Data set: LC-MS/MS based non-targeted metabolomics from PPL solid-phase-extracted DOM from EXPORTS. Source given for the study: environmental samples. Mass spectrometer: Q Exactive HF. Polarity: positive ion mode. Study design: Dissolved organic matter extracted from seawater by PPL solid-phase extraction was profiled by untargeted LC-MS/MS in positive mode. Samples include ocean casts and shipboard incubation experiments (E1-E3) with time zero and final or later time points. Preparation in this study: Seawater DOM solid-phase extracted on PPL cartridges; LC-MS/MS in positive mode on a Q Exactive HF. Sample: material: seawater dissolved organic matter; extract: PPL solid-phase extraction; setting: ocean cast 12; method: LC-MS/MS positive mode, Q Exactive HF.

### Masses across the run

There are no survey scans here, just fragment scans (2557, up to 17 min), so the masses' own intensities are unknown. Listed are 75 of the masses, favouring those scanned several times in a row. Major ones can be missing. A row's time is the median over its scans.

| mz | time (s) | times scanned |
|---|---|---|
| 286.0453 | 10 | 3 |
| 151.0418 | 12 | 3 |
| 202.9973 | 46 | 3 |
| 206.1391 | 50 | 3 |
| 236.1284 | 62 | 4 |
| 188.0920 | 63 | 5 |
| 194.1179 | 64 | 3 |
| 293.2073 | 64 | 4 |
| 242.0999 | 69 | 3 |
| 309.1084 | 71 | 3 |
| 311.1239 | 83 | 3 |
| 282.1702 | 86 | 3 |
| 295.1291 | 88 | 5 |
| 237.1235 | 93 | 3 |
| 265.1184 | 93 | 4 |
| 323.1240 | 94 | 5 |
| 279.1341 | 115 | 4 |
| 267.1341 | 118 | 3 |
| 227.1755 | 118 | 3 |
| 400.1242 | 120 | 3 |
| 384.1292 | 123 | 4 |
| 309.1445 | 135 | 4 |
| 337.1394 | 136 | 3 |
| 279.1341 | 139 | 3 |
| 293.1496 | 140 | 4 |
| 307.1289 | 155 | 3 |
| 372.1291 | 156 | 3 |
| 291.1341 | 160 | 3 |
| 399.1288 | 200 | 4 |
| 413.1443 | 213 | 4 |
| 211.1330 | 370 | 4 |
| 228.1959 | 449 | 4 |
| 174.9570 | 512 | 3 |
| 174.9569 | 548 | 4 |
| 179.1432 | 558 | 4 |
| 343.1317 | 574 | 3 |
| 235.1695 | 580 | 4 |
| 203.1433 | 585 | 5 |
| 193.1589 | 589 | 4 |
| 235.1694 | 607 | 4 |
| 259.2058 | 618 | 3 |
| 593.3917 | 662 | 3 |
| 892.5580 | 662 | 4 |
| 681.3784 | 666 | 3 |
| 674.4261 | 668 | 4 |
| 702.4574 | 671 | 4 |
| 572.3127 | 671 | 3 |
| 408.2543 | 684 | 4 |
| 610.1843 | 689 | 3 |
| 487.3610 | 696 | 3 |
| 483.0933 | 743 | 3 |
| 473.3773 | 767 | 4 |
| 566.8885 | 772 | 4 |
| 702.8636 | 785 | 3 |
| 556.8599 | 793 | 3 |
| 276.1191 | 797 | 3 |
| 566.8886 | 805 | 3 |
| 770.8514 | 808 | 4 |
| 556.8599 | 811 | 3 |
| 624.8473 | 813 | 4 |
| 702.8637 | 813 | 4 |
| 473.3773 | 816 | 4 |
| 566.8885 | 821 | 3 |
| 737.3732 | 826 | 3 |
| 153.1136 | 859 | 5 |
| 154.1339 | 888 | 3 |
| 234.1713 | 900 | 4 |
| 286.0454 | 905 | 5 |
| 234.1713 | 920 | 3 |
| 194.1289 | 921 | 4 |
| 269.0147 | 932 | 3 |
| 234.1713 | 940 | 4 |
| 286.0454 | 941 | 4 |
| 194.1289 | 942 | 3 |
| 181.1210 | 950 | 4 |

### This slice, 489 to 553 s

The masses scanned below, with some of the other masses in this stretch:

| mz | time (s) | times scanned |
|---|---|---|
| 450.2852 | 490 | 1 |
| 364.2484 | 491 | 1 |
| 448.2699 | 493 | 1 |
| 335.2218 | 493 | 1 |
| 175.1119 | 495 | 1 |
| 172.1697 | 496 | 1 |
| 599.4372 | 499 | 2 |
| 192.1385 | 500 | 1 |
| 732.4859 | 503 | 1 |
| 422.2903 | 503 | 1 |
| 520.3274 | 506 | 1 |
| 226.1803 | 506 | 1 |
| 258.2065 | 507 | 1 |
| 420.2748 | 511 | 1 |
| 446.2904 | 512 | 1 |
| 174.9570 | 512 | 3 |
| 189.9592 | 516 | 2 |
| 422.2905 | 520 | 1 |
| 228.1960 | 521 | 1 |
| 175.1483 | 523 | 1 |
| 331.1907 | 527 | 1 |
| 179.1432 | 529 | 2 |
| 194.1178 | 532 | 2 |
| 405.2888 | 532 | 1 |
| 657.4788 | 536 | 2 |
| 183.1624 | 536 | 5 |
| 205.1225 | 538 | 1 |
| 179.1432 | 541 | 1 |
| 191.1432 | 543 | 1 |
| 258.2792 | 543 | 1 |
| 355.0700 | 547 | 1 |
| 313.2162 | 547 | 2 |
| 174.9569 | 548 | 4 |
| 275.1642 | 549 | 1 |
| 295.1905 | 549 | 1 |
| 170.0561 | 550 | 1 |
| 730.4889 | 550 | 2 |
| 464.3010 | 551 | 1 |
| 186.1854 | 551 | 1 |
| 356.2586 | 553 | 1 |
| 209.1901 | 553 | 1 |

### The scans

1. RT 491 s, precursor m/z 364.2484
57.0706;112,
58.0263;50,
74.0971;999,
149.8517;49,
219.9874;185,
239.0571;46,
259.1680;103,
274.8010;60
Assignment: Ion formula C21H34NO4+; adduct and structure open. A better scan would help confirm this.
Possible structures for C21H33NO4 [M+H]+ (probability): 19% CC(C)(C)c1cc(C=CC(=O)N(CCO)CCO)cc(C(C)(C)C)c1O (in silico); 81% none of these
Peak assignments: 74.0971 C4H12N+; 57.0706 C4H9+

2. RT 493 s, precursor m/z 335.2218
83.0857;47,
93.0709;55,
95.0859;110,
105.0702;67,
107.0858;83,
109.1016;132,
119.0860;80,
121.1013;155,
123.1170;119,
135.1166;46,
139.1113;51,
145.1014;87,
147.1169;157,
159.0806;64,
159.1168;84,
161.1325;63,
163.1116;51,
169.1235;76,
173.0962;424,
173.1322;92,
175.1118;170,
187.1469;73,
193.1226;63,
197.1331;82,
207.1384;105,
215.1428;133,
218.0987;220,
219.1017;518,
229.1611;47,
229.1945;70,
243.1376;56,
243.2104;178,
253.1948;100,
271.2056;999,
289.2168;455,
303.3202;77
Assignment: Ion C20H31O4+, likely [M+H]+ of C20H30O4; structure open.
Peak assignments: 289.2168 C19H29O2+ (loss of CH2O2); 271.2056 C19H27O+ (loss of CH2O2 + H2O); 219.1017 C13H15O3+ (loss of C7H16O); 215.1428 C15H19O+ (loss of C5H12O3); 207.1384 C13H19O2+ (loss of C7H12O2); 193.1226 C12H17O2+ (loss of C8H14O2); 175.1118 C12H15O+ (loss of C8H16O3); 173.1322 C13H17+ (loss of C7H14O4); 173.0962 C12H13O+ (loss of C8H18O3); 169.1235 C10H17O2+ (loss of C10H14O2); 163.1116 C11H15O+ (loss of C9H16O3); 161.1325 C12H17+ (loss of C8H14O4); 159.1168 C12H15+ (loss of C8H16O4); 159.0806 C11H11O+ (loss of C9H20O3); 147.1169 C11H15+ (loss of C9H16O4); 145.1014 C11H13+ (loss of C9H18O4); 139.1113 C9H15O+ (loss of C11H16O3); 135.1166 C10H15+; 123.1170 C9H15+; 121.1013 C9H13+; 119.0860 C9H11+; 109.1016 C8H13+; 107.0858 C8H11+; 105.0702 C8H9+; 95.0859 C7H11+; 93.0709 C7H9+; 83.0857 C6H11+

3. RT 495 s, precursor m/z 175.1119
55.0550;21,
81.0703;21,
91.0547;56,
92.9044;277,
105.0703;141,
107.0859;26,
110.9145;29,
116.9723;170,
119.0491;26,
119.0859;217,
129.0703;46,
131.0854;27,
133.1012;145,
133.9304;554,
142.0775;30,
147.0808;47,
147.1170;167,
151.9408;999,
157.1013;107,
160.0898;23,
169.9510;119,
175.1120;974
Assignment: Ion formula C12H15O+; adduct and structure open. Much of the strong signal is not assigned to this ion.

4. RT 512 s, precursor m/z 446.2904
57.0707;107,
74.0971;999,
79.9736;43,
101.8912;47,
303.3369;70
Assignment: Best ion formula, uncertain: C26H40NO5+. This ion alone may not settle the call.
Peak assignments: 74.0971 C4H12N+; 57.0707 C4H9+

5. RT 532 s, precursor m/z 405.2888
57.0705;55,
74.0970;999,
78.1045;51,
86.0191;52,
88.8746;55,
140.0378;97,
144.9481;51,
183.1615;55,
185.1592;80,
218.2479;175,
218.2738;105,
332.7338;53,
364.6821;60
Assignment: Fragments with one fitting formula: 74.0970 C4H12N+, 57.0705 C4H9+. No confident formula. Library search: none.

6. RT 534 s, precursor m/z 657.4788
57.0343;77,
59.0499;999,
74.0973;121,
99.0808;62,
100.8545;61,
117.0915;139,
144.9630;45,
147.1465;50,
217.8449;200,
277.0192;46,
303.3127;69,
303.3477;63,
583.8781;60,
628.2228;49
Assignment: Likely PPG (11), CC(O)COC(C)COC(C)COC(C)COC(C)COC(C)COC(C)COC(C)COC(C)COC(C)COC(C)CO (C33H68O12, [M+H]+). Class: Organooxygen compounds. A better scan would help confirm this.
Possible structures for C33H68O12 [M+H]+ (probability): 86% PPG (11), CC(O)COC(C)COC(C)COC(C)COC(C)COC(C)COC(C)COC(C)COC(C)COC(C)COC(C)CO; 14% none of these
Peak assignments: 117.0915 C6H13O2+; 99.0808 C6H11O+; 59.0499 C3H7O+; 57.0343 C3H5O+

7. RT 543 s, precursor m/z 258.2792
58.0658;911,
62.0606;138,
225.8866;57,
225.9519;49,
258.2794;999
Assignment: Ion C16H36NO+, likely [M+H]+ of C16H35NO; structure open.
Peak assignments: 258.2794 C16H36NO+ precursor; 62.0606 C2H8NO+ (loss of C14H28); 58.0658 C3H8N+

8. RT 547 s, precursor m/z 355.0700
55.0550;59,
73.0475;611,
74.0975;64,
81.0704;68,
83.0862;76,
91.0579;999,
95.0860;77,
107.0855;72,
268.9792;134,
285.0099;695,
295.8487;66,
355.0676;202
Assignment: Likely siloxane background ion.

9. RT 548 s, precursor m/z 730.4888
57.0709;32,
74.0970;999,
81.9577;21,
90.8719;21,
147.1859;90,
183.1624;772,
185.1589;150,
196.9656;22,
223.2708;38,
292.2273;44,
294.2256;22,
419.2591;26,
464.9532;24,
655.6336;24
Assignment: Candidate ion formulas, none certain: C42H68NO9+ 0.55. If right, neutral C42H67NO9, [M+H]+. Assuming C42H68NO9+: fragments: 292.2273 C18H30NO2+, 74.0970 C4H12N+. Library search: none.

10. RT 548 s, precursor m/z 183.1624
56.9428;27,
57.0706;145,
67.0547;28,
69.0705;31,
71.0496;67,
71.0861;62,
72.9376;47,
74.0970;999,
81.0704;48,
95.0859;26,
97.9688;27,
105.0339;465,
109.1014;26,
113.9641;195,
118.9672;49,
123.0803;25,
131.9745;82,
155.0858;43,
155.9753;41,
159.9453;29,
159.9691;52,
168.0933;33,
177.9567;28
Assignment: Fragments with one fitting formula: 74.0970 C4H12N+. No confident formula. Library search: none.

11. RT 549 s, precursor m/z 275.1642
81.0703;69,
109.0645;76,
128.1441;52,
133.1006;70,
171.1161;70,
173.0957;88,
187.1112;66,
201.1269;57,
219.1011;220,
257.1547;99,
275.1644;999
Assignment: Best ion formula, uncertain: C17H23O3+.

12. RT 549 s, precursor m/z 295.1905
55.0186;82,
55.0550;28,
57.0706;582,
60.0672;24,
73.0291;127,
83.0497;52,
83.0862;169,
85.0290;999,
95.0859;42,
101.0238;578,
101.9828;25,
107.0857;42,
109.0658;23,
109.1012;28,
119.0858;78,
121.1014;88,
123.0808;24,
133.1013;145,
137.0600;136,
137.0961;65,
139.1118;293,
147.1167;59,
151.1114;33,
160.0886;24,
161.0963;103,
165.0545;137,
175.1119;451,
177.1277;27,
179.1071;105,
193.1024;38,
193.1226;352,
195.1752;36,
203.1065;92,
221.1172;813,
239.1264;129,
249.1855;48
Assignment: Ion C17H27O4+, likely [M+H]+ of C17H26O4; structure open.
Peak assignments: 249.1855 C16H25O2+ (loss of CH2O2); 221.1172 C13H17O3+ (loss of C4H10O); 193.1226 C12H17O2+ (loss of C5H10O2); 179.1071 C11H15O2+ (loss of C6H12O2); 175.1119 C12H15O+ (loss of C5H12O3); 165.0545 C9H9O3+ (loss of C8H18O); 161.0963 C11H13O+ (loss of C6H14O3); 147.1167 C11H15+ (loss of C6H12O4); 139.1118 C9H15O+ (loss of C8H12O3); 137.0961 C9H13O+ (loss of C8H14O3); 137.0600 C8H9O2+ (loss of C9H18O2); 133.1013 C10H13+ (loss of C7H14O4); 121.1014 C9H13+ (loss of C8H14O4); 119.0858 C9H11+ (loss of C8H16O4); 107.0857 C8H11+ (loss of C9H16O4); 101.0238 C4H5O3+ (loss of C13H22O); 95.0859 C7H11+; 85.0290 C4H5O2+; 83.0862 C6H11+; 83.0497 C5H7O+; 73.0291 C3H5O2+; 57.0706 C4H9+; 55.0186 C3H3O+

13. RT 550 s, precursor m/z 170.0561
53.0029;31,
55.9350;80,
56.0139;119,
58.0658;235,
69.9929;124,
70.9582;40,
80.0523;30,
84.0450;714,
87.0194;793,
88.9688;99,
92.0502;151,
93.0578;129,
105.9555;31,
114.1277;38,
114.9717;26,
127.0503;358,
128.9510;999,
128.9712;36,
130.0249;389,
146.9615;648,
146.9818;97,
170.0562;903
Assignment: Best ion formula, uncertain: C6H8N3O3+.
Peak assignments: 170.0562 C6H8N3O3+ precursor; 130.0249 C3H4N3O3+ (loss of C3H4); 127.0503 C5H7N2O2+ (loss of HNCO); 87.0194 C2H3N2O2+ (loss of C4H5NO); 84.0450 C4H6NO+ (loss of C2H2N2O2); 69.9929 C2NO2+ (loss of C4H8N2O); 58.0658 C3H8N+ (loss of C3N2O3); 56.0139 C2H2NO+ (loss of C4H6N2O2)

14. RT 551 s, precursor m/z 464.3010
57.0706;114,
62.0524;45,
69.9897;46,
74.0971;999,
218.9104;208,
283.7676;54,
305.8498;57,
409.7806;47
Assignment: Best ion formula, uncertain: C26H42NO6+. A better scan would help confirm this.
Possible structures for C26H41NO6 [M+H]+ (probability): 10% CC(CC(=O)NC(CO)C(=O)O)C1CCC2C3C(O)CC4CC(=O)CCC4(C)C3CCC12C (in silico); 90% none of these
Peak assignments: 74.0971 C4H12N+; 57.0706 C4H9+

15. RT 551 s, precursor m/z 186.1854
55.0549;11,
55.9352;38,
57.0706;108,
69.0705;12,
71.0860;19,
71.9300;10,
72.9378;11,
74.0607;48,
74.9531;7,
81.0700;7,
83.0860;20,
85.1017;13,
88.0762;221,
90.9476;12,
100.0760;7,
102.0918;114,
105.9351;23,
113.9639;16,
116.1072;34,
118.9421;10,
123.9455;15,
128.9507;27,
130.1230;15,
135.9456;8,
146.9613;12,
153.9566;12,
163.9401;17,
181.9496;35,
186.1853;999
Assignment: [M+H]+ of C11H23NO; probably undecanamide, CCCCCCCCCCC(N)=O or a near isomer. Class: Fatty Acyls.
Peak assignments: 186.1853 C11H24NO+ precursor; 130.1230 C7H16NO+ (loss of C4H8); 116.1072 C6H14NO+ (loss of C5H10); 102.0918 C5H12NO+ (loss of C6H12); 88.0762 C4H10NO+ (loss of C7H14); 85.1017 C6H13+ (loss of C5H11NO); 83.0860 C6H11+ (loss of C5H13NO); 74.0607 C3H8NO+ (loss of C8H16); 71.0860 C5H11+ (loss of C6H13NO); 69.0705 C5H9+ (loss of C6H15NO); 57.0706 C4H9+ (loss of C7H15NO); 55.0549 C4H7+ (loss of C7H17NO)

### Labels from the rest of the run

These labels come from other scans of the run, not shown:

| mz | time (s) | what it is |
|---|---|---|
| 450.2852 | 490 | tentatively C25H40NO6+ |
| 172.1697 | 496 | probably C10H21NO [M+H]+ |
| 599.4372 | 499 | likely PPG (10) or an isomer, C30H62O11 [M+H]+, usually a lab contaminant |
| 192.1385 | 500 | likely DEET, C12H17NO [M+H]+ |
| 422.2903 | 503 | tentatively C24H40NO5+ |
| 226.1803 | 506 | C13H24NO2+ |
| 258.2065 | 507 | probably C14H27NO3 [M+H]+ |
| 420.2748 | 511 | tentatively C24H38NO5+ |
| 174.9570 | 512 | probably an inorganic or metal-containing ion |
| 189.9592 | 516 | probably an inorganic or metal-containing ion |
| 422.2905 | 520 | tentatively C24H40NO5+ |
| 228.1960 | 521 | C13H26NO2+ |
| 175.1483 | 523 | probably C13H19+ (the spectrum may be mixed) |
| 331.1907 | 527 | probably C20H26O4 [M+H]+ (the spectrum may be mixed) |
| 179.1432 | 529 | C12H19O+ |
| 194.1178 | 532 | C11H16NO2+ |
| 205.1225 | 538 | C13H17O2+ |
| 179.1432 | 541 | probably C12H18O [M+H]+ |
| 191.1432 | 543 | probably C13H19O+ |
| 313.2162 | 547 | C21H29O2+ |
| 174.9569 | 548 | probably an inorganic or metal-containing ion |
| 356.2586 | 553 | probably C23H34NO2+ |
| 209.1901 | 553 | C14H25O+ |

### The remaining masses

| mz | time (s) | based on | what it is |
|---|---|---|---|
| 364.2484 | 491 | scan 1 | probably C21H34NO4+ |
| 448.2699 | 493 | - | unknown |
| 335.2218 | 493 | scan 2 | probably C20H30O4 [M+H]+ |
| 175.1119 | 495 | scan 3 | probably C12H15O+ (the spectrum may be mixed) |
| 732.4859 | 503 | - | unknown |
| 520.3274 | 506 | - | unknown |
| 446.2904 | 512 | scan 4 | tentatively C26H40NO5+ |
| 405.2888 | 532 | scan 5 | unknown |
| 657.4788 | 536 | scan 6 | likely PPG (11), C33H68O12 [M+H]+, usually a lab contaminant |
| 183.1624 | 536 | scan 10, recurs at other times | unknown (perhaps background, or a peak's tail) |
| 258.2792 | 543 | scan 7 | probably C16H35NO [M+H]+ |
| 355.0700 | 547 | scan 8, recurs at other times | probably a siloxane background ion (perhaps background, or a peak's tail) |
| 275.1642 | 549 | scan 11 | tentatively C17H23O3+ |
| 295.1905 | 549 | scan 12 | probably C17H26O4 [M+H]+ |
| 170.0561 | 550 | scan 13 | tentatively C6H8N3O3+ |
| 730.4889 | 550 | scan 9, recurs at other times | unknown (perhaps background, or a peak's tail) |
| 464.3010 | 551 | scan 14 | tentatively C26H42NO6+ |
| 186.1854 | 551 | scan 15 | likely undecanamide or an isomer, C11H23NO [M+H]+ |